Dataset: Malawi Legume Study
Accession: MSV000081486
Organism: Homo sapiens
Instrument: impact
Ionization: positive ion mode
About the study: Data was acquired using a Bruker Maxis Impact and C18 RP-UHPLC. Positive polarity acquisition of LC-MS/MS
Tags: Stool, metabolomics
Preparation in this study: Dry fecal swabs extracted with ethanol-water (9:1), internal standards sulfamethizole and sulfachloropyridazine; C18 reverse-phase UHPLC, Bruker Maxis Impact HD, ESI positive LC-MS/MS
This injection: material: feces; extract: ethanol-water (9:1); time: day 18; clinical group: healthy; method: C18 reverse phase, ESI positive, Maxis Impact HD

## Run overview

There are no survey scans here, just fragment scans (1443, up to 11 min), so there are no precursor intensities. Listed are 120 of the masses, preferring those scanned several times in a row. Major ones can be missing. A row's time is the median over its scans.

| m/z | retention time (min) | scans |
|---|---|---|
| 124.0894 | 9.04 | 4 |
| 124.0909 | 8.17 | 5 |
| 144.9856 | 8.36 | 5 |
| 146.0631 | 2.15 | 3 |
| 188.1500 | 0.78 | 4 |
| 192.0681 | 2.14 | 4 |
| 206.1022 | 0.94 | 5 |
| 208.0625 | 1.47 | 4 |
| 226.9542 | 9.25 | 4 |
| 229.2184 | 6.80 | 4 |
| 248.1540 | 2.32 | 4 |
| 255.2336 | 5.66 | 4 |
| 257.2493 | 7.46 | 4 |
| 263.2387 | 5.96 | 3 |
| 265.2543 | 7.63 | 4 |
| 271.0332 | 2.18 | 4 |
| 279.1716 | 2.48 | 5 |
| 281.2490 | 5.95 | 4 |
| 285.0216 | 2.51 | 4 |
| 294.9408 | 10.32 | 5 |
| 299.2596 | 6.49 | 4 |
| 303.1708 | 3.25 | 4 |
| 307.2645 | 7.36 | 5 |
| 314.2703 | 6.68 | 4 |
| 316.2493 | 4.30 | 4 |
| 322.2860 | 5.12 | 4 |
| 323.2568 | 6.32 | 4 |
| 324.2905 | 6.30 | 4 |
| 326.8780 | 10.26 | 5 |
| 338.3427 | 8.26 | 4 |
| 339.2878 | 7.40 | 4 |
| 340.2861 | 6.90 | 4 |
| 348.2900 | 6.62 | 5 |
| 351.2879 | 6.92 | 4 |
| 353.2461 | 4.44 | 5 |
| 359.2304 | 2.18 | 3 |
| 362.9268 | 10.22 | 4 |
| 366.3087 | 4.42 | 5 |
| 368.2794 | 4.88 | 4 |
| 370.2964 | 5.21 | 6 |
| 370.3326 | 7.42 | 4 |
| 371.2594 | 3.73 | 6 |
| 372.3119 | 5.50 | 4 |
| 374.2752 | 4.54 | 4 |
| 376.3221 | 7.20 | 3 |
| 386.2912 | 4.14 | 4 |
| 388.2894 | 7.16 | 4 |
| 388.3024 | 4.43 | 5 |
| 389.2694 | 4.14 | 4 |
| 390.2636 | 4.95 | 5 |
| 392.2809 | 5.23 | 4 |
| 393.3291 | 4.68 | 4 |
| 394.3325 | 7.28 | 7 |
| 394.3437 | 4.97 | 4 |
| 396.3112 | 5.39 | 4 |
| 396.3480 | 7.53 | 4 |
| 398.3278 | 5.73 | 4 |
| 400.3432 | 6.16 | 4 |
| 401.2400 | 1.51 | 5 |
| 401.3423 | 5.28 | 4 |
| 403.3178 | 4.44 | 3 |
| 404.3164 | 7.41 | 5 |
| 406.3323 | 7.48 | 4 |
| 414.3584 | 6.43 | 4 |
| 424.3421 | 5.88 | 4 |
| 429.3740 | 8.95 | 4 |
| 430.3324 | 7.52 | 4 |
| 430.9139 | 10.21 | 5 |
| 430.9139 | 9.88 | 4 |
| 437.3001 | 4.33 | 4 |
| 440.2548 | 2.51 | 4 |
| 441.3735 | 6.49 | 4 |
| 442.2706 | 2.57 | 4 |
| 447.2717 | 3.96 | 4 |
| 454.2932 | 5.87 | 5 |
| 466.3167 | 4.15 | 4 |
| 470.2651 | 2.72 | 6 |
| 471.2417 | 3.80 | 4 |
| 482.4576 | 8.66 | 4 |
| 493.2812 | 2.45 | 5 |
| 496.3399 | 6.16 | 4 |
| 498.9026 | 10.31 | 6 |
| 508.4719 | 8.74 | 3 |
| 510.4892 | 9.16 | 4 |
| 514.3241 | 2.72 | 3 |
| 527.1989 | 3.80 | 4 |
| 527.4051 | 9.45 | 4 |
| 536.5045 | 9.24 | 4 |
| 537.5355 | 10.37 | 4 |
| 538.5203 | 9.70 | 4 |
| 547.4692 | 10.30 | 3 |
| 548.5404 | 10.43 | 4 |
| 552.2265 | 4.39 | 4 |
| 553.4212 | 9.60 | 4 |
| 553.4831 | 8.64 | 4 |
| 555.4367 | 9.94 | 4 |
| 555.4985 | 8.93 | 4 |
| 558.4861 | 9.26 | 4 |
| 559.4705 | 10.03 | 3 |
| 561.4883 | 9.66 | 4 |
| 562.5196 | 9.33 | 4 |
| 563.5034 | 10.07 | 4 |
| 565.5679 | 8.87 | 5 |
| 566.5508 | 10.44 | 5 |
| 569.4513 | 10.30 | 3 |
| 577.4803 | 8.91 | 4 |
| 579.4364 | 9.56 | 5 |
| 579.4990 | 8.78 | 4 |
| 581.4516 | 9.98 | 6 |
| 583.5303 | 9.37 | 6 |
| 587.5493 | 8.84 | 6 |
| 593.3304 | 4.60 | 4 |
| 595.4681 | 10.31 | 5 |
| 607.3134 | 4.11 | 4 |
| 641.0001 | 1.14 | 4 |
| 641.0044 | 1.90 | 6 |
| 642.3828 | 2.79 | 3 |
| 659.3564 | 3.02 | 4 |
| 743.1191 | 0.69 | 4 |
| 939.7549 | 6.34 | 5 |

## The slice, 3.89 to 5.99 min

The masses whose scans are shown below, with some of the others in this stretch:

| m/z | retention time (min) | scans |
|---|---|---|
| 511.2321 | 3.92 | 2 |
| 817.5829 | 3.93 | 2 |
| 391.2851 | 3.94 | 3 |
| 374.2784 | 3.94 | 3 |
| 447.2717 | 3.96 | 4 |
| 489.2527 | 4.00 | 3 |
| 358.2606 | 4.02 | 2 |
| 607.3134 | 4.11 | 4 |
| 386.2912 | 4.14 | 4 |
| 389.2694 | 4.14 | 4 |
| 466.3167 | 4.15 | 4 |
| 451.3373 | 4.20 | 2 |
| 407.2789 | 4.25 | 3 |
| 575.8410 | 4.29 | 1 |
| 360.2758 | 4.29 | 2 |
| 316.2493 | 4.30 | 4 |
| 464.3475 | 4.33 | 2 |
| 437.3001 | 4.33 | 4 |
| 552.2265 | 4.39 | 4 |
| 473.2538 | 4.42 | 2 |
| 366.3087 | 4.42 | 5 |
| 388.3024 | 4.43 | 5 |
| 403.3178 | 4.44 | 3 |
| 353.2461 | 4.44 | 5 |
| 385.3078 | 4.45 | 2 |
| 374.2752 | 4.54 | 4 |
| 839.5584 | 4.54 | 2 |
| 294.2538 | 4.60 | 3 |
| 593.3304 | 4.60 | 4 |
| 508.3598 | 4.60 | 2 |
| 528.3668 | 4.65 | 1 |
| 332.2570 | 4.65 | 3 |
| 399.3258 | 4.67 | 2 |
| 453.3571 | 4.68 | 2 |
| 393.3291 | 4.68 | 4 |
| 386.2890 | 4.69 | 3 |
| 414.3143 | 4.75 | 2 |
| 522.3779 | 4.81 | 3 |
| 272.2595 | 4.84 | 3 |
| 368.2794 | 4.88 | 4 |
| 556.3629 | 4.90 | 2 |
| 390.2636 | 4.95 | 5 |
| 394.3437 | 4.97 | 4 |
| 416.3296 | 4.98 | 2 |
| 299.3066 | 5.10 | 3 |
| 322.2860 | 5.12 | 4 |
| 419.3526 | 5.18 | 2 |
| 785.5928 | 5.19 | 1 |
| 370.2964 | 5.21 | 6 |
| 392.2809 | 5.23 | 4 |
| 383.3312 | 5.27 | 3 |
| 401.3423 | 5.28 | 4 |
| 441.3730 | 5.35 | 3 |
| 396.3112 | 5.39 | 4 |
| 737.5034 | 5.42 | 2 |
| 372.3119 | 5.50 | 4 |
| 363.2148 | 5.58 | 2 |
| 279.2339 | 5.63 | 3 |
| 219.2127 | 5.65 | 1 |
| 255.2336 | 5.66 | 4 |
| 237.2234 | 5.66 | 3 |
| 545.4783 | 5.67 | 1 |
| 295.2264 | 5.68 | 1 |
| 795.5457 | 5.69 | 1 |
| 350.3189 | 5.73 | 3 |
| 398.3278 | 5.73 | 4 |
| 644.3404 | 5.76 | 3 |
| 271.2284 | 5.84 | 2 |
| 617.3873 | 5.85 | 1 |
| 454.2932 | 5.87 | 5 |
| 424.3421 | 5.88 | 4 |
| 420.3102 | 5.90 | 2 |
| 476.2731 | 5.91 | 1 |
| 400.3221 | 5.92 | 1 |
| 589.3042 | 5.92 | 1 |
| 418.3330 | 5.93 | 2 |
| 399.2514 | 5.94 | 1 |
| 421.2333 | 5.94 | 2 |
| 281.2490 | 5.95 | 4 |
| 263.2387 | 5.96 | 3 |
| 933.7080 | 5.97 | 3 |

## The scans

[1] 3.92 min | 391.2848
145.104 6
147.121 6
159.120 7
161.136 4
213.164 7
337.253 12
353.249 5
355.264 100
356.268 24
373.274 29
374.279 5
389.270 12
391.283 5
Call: The ion is C24H39O4+. Estimated probability 1.00.
Peak formulas, by exact mass: m/z 213.164 C16H21+; m/z 337.253 C24H33O+; m/z 355.264 C24H35O2+; m/z 373.274 C24H37O3+; m/z 391.283 precursor

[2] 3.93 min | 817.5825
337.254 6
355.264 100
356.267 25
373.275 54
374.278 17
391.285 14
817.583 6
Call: The ion is C48H81O10+. Estimated probability 1.00. Class: Steroids and steroid derivatives.
Peak formulas, by exact mass: m/z 337.254 C24H33O+; m/z 355.264 C24H35O2+; m/z 373.275 C24H37O3+; m/z 391.285 C24H39O4+; m/z 817.583 precursor

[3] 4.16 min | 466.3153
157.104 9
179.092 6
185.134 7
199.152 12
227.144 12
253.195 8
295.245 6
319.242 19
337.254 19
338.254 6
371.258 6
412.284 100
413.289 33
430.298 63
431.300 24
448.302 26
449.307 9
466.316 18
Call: [M+H]+ of C26H43NO6. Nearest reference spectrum glycocholic acid, CC(CCC(=O)NCC(=O)O)C1CCC2C3C(O)CC4CC(O)CCC4(C)C3CC(O)C12C; the fit is partial, so an isomer is as likely.
Peak formulas, by exact mass: m/z 185.134 C14H17+; m/z 227.144 C16H19O+; m/z 319.242 C24H31+; m/z 337.254 C24H33O+; m/z 338.254 C16H36NO6+; m/z 412.284 C26H38NO3+; m/z 430.298 C26H40NO4+; m/z 466.316 precursor

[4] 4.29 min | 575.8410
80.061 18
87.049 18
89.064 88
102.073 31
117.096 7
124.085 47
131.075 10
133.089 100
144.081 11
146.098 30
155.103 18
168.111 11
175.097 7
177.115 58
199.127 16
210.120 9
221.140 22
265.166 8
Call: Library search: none. Formula: undetermined. Fragments with one fitting formula: 146.098 C10H12N+, 144.081 C10H10N+.

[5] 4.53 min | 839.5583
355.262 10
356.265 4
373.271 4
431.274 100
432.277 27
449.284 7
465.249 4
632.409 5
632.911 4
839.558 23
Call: The ion is C48H80NaO10+. Estimated probability 1.00. Class: Steroids and steroid derivatives.

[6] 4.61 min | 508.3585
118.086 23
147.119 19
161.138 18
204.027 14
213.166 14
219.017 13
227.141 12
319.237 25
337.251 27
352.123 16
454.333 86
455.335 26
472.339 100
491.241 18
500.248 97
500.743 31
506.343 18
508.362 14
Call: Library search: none. Formula: undetermined. Neutral losses: 2 H2O to 472.339. Fragments with one fitting formula: 161.138 C6H17N4O+, 118.086 C5H12NO2+.

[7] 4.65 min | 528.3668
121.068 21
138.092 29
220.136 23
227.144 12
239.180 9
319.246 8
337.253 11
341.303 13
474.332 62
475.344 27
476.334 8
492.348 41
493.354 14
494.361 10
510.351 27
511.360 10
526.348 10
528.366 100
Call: Tentative composition C32H50NO5+. Estimated probability 0.85. Class: Steroids and steroid derivatives.
Peak formulas, by exact mass: m/z 138.092 C8H12NO+; m/z 227.144 C16H19O+; m/z 239.180 C18H23+; m/z 319.246 C17H35O5+; m/z 337.253 C24H33O+; m/z 341.303 C21H41O3+; m/z 475.344 C29H47O5+; m/z 476.334 C28H46NO5+; m/z 492.348 C32H46NO3+; m/z 528.366 precursor
Possible structures for C32H49NO5 [M+H]+ (probability): COc1ccc(CNC(=O)CCC(C)C2CCC3C4C(O)CC5CC(O)CCC5(C)C4CC(O)C23C)cc1 0.21; COc1ccccc1CNC(=O)CCC(C)C1CCC2C3C(O)CC4CC(O)CCC4(C)C3CC(O)C12C 0.17; other 0.62

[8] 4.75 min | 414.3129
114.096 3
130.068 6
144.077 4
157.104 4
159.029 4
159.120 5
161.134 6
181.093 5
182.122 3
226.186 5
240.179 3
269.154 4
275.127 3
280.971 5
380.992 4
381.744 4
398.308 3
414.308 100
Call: Tentative composition C23H41N3NaO2+. Another ion of the same compound would help confirm this.

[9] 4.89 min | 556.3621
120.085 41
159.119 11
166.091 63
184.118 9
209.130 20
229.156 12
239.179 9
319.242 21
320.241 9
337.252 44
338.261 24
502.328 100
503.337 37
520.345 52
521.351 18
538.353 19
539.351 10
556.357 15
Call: Phe-CA, CC(CCC(=O)NC(Cc1ccccc1)C(=O)O)C1CCC2C3C(O)CC4CC(O)CCC4(C)C3CC(O)C12C or a close isomer (C33H49NO6, [M+H]+). Estimated probability 0.90. Class: Steroids and steroid derivatives.
Peak formulas, by exact mass: m/z 239.179 C18H23+; m/z 319.242 C24H31+; m/z 320.241 C16H34NO5+; m/z 337.252 C24H33O+; m/z 503.337 C30H47O6+; m/z 520.345 C33H46NO4+; m/z 538.353 C33H48NO5+
Possible structures for C33H49NO6 [M+H]+ (probability): Phe-CA, CC(CCC(=O)NC(Cc1ccccc1)C(=O)O)C1CCC2C3C(O)CC4CC(O)CCC4(C)C3CC(O)C12C 0.42; other 0.58

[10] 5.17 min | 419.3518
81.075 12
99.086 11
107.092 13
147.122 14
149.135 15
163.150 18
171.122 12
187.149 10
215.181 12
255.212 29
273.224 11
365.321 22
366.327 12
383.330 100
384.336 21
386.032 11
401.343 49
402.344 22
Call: The ion is C27H47O3+. Estimated probability 0.95. Class: Steroids and steroid derivatives.
Peak formulas, by exact mass: m/z 187.149 C14H19+; m/z 215.181 C16H23+; m/z 365.321 C27H41+; m/z 383.330 C27H43O+; m/z 401.343 C27H45O2+
Possible structures for C27H46O3 [M+H]+ (probability): 20,22-dihydroxycholesterol, CC(C)CCC(O)C(C)(O)C1CCC2C3CC=C4CC(O)CCC4(C)C3CCC21C 0.25; CC(CCCC(C)(C)O)C1CCC2C(=CC=C3CC(O)C(C)C(O)C3)CCCC21C 0.16; CC(CCCC(C)(C)O)C1CCC2C(=CC=C3CC(O)CC(O)C3C)CCCC21C 0.08; other 0.51

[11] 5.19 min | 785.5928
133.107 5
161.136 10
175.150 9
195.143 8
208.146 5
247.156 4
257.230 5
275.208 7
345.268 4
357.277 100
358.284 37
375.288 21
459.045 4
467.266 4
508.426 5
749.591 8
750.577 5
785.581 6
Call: The ion is C48H81O8+. Estimated probability 0.98.
Peak formulas, by exact mass: m/z 247.156 C12H23O5+; m/z 357.277 C24H37O2+; m/z 375.288 C24H39O3+; m/z 467.266 C25H39O8+

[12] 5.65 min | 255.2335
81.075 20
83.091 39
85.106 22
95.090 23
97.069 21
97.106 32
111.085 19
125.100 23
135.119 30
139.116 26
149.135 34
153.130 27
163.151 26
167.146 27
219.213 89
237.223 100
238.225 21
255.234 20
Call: A weak lead: FA 16:1, C16H30O2, [M+H]+. Much of the strong signal is not assigned to this ion.

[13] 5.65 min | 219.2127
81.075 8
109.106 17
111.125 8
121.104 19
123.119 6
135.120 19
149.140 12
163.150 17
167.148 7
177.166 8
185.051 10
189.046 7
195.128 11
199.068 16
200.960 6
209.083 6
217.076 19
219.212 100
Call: The ion is C16H27+. This scan alone may not settle the call. Much of the strong signal is not assigned to this ion.

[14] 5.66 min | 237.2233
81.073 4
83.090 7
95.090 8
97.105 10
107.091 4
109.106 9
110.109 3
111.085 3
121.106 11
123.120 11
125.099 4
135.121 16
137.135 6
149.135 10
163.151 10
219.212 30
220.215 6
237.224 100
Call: Elutes with scan 12, and the two masses fit one molecule, C16H30O2, as [M+H]+ there and [M+H-H2O]+ here. So this ion is probably C16H29O+.

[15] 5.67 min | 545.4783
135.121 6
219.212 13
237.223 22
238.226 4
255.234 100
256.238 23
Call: The ion is C32H65O6+. Estimated probability 0.99. Class: Fatty Acyls.
Peak formulas, by exact mass: m/z 219.212 C16H27+; m/z 237.223 C16H29O+; m/z 255.234 C16H31O2+

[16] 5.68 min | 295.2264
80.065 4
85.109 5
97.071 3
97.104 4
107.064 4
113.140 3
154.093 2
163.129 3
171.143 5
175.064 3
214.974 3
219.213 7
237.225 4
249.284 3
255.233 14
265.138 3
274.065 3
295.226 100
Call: Tentative composition C18H31O3+. This scan alone may not settle the call.

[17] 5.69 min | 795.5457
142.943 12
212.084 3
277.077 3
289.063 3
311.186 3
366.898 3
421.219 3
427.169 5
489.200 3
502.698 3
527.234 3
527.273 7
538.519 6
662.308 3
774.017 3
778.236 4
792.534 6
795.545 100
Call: Tentative composition C39H80NaO14+. Another ion of the same compound would help confirm this.

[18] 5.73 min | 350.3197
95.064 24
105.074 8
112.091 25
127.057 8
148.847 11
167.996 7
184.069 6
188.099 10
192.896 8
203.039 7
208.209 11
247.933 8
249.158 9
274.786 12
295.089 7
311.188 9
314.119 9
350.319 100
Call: Tentative composition C21H40N3O+. This scan alone may not settle the call.

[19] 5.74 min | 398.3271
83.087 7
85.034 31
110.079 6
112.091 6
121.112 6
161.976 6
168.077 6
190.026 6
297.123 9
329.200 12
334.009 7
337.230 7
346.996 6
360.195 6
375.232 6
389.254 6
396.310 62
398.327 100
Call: Tentative composition C23H44NO4+.

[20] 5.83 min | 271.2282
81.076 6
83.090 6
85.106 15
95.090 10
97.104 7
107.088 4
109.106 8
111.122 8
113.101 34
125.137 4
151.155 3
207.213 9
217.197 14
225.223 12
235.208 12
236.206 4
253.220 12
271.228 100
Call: Tentative composition C16H31O3+. This scan alone may not settle the call.

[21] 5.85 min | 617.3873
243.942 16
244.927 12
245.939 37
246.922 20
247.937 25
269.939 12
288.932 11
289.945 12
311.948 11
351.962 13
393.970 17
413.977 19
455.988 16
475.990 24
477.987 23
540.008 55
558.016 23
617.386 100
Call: Tentative composition C30H58NaO11+. This spectrum alone may not be enough to confirm it. Much of the strong signal is not assigned to this ion.

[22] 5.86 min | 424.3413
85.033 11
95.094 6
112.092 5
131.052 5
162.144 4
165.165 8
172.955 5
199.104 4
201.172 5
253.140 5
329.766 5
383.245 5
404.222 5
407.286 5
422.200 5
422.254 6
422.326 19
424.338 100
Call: The ion is C25H46NO4+. This scan alone may not settle the call.

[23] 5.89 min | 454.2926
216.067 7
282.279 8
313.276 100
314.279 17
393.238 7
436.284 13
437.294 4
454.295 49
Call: lysophosphatidylethanolamine; LPE 16:0; C21H44NO7P; [M+H]+.
Peak formulas, by exact mass: m/z 282.279 C18H36NO+; m/z 313.276 C19H37O3+; m/z 393.238 C19H38O6P+; m/z 436.284 C21H43NO6P+; m/z 454.295 precursor

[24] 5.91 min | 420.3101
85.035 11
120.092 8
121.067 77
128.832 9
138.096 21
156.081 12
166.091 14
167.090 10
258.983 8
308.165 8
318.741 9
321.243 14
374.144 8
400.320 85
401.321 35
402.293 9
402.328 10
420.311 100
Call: Tentative composition C25H42NO4+. This spectrum alone may not be enough to confirm it. Much of the strong signal is not assigned to this ion.

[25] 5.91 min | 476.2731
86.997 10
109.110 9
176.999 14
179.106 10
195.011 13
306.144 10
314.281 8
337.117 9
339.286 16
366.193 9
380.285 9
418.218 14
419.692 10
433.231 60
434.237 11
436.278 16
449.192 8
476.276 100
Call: Elutes with scan 23, and the two masses fit one molecule, C21H44NO7P, as [M+H]+ there and [M+Na]+ here. That would make the ion C21H44NNaO7P+.

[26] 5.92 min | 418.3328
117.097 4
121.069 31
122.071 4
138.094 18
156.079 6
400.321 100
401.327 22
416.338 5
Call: Likely formula C26H43NO3 ([M+H]+, ion C26H44NO3+). Estimated probability 0.80.
Peak formulas, by exact mass: m/z 400.321 C26H42NO2+
Possible structures for C26H43NO3 [M+H]+ (probability): CC1C2CCC3(O)C(CC4C3CC(O)C3CC(O)CCC34C)C2CN2CCCCC12 0.07; other 0.93

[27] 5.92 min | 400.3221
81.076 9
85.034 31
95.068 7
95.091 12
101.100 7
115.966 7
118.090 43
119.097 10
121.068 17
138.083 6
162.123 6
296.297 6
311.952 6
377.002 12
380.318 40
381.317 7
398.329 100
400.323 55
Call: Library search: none. Formula: undetermined. Neutral losses: HF to 380.318. Fragments with one fitting formula: 162.123 C6H16N3O2+.

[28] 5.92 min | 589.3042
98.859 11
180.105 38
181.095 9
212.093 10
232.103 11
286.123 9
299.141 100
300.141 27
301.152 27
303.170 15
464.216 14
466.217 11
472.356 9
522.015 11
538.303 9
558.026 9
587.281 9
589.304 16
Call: Likely formula C33H40N4O6 ([M+H]+, ion C33H41N4O6+). Estimated probability 0.92. Class: Tetrapyrroles and derivatives. This scan alone may not settle the call.
Peak formulas, by exact mass: m/z 212.093 C10H14NO4+; m/z 286.123 C20H16NO+; m/z 300.141 C21H18NO+; m/z 303.170 C17H23N2O3+; m/z 464.216 C26H30N3O5+; m/z 589.304 precursor
Possible structures for C33H40N4O6 [M+H]+ (probability): C=CC1=C(C)C(Cc2[nH]c(Cc3[nH]c(CC4NC(=O)C(C)=C4C=C)c(C)c3CCC(=O)O)c(CCC(=O)O)c2C)NC1=O 0.19; other 0.81

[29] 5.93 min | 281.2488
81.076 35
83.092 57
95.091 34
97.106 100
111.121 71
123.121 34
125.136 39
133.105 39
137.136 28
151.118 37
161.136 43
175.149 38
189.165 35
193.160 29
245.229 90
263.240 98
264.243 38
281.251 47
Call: The ion is C18H33O2+. This scan alone may not settle the call. Much of the strong signal is not assigned to this ion.

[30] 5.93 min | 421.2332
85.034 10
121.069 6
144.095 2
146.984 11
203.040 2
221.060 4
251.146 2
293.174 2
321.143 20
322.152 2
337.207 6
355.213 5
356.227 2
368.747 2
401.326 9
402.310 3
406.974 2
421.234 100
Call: [M+Na]+ of C18H39O7P; best candidate, uncertain: Tri(butoxyethyl)phosphate, CCCCOCCOP(=O)(OCCOCCCC)OCCOCCCC.

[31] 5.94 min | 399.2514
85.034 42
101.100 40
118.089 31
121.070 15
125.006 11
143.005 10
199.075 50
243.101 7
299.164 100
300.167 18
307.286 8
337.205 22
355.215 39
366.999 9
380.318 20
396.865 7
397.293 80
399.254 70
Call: Elutes with scan 30, and the two masses fit one molecule, C18H39O7P, as [M+Na]+ there and [M+H]+ here. [M+H]+ of C18H39O7P; best candidate, uncertain: Tri(butoxyethyl)phosphate, CCCCOCCOP(=O)(OCCOCCCC)OCCOCCCC.

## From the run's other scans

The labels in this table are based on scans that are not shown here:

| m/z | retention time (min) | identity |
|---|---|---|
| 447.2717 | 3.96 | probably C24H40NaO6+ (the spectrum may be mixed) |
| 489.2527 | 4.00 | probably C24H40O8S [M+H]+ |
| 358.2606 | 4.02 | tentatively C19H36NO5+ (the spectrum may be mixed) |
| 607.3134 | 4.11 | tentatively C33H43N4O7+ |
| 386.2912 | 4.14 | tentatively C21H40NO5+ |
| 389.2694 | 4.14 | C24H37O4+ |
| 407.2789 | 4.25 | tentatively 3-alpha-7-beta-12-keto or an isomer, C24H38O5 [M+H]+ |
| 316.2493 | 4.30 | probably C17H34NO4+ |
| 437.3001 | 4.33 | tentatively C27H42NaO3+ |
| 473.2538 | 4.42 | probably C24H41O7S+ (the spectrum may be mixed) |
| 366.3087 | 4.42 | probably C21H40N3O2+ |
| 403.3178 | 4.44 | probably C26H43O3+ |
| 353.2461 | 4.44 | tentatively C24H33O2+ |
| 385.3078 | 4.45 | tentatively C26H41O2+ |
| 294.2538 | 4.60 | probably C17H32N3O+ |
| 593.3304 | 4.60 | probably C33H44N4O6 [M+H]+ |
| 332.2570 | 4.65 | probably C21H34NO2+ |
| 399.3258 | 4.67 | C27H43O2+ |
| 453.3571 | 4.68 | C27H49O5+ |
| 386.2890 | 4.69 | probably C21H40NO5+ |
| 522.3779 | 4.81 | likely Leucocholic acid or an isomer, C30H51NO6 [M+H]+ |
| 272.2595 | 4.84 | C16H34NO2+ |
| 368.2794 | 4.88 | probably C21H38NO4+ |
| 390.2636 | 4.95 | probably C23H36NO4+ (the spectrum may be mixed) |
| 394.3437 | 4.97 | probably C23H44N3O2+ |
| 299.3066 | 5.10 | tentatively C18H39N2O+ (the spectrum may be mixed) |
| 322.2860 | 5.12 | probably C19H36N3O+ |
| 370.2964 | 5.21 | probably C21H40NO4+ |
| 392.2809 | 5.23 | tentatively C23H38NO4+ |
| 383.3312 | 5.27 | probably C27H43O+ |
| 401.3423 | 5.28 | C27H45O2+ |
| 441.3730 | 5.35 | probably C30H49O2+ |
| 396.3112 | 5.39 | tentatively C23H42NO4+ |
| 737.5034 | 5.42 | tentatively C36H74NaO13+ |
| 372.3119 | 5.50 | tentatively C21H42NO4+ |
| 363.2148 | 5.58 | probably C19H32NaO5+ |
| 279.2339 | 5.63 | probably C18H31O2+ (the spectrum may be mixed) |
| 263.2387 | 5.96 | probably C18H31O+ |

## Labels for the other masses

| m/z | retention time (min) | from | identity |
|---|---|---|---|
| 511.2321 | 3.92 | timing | probably [M+Na]+ of the molecule that gives 489.2527 (C24H40O8S) |
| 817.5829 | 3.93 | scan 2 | C48H81O10+ |
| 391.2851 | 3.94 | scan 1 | C24H39O4+ |
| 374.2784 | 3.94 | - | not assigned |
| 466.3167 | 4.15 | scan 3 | tentatively glycocholic acid or an isomer, C26H43NO6 [M+H]+ |
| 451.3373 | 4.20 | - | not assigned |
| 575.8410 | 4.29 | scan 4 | not assigned |
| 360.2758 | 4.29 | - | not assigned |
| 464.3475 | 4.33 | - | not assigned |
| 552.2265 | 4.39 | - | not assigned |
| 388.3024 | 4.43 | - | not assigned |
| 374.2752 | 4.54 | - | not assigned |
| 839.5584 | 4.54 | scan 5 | C48H80NaO10+ |
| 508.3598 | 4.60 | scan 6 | not assigned |
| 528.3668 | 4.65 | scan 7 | tentatively C32H50NO5+ |
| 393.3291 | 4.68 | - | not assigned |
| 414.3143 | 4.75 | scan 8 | tentatively C23H41N3NaO2+ |
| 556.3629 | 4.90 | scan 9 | Phe-CA or an isomer, C33H49NO6 [M+H]+ |
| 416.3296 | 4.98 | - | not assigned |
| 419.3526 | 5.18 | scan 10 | C27H47O3+ |
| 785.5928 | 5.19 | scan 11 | C48H81O8+ |
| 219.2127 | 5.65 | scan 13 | probably C16H27+ (the spectrum may be mixed) |
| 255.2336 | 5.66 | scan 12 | tentatively FA 16:1, C16H30O2 [M+H]+ (the spectrum may be mixed) |
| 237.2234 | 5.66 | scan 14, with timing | probably [M+H-H2O]+ of the molecule that gives 255.2336 (tentatively FA 16:1) |
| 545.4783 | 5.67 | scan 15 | C32H65O6+ |
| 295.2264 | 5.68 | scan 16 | tentatively C18H31O3+ |
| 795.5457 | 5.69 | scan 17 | tentatively C39H80NaO14+ |
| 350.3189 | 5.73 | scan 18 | tentatively C21H40N3O+ |
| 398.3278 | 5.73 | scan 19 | tentatively C23H44NO4+ |
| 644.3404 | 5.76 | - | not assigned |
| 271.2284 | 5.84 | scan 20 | tentatively C16H31O3+ |
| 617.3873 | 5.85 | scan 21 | tentatively C30H58NaO11+ (the spectrum may be mixed) |
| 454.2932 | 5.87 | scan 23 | LPE 16:0, C21H44NO7P [M+H]+ |
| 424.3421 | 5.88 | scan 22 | probably C25H46NO4+ |
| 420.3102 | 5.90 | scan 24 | tentatively C25H42NO4+ (the spectrum may be mixed) |
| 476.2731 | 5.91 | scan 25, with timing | probably [M+Na]+ of the molecule that gives 454.2932 (LPE 16:0) |
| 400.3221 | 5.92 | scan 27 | not assigned |
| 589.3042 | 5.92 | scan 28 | probably C33H40N4O6 [M+H]+ |
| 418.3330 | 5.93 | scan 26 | probably C26H43NO3 [M+H]+ |
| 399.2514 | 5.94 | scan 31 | tentatively Tri(butoxyethyl)phosphate, C18H39O7P [M+H]+, usually a lab contaminant |
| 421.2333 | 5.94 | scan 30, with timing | probably [M+Na]+ of the molecule that gives 399.2514 (tentatively Tri(butoxyethyl)phosphate), usually a lab contaminant |
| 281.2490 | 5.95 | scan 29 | probably C18H33O2+ (the spectrum may be mixed) |
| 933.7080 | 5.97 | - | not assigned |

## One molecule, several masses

- At 4.00 min, 2 masses probably come from one molecule, C24H40O8S: 489.2527 [M+H]+ and 511.2321 [M+Na]+.
- At 5.66 min, 2 masses probably come from one molecule, tentatively FA 16:1 (C16H30O2): 255.2336 [M+H]+ and 237.2234 [M+H-H2O]+.
- At 5.87 min, 2 masses probably come from one molecule, LPE 16:0 (C21H44NO7P): 454.2932 [M+H]+ and 476.2731 [M+Na]+.
- At 5.94 min, 2 masses probably come from one molecule, tentatively Tri(butoxyethyl)phosphate (C18H39O7P), usually a lab contaminant: 399.2514 [M+H]+ and 421.2333 [M+Na]+.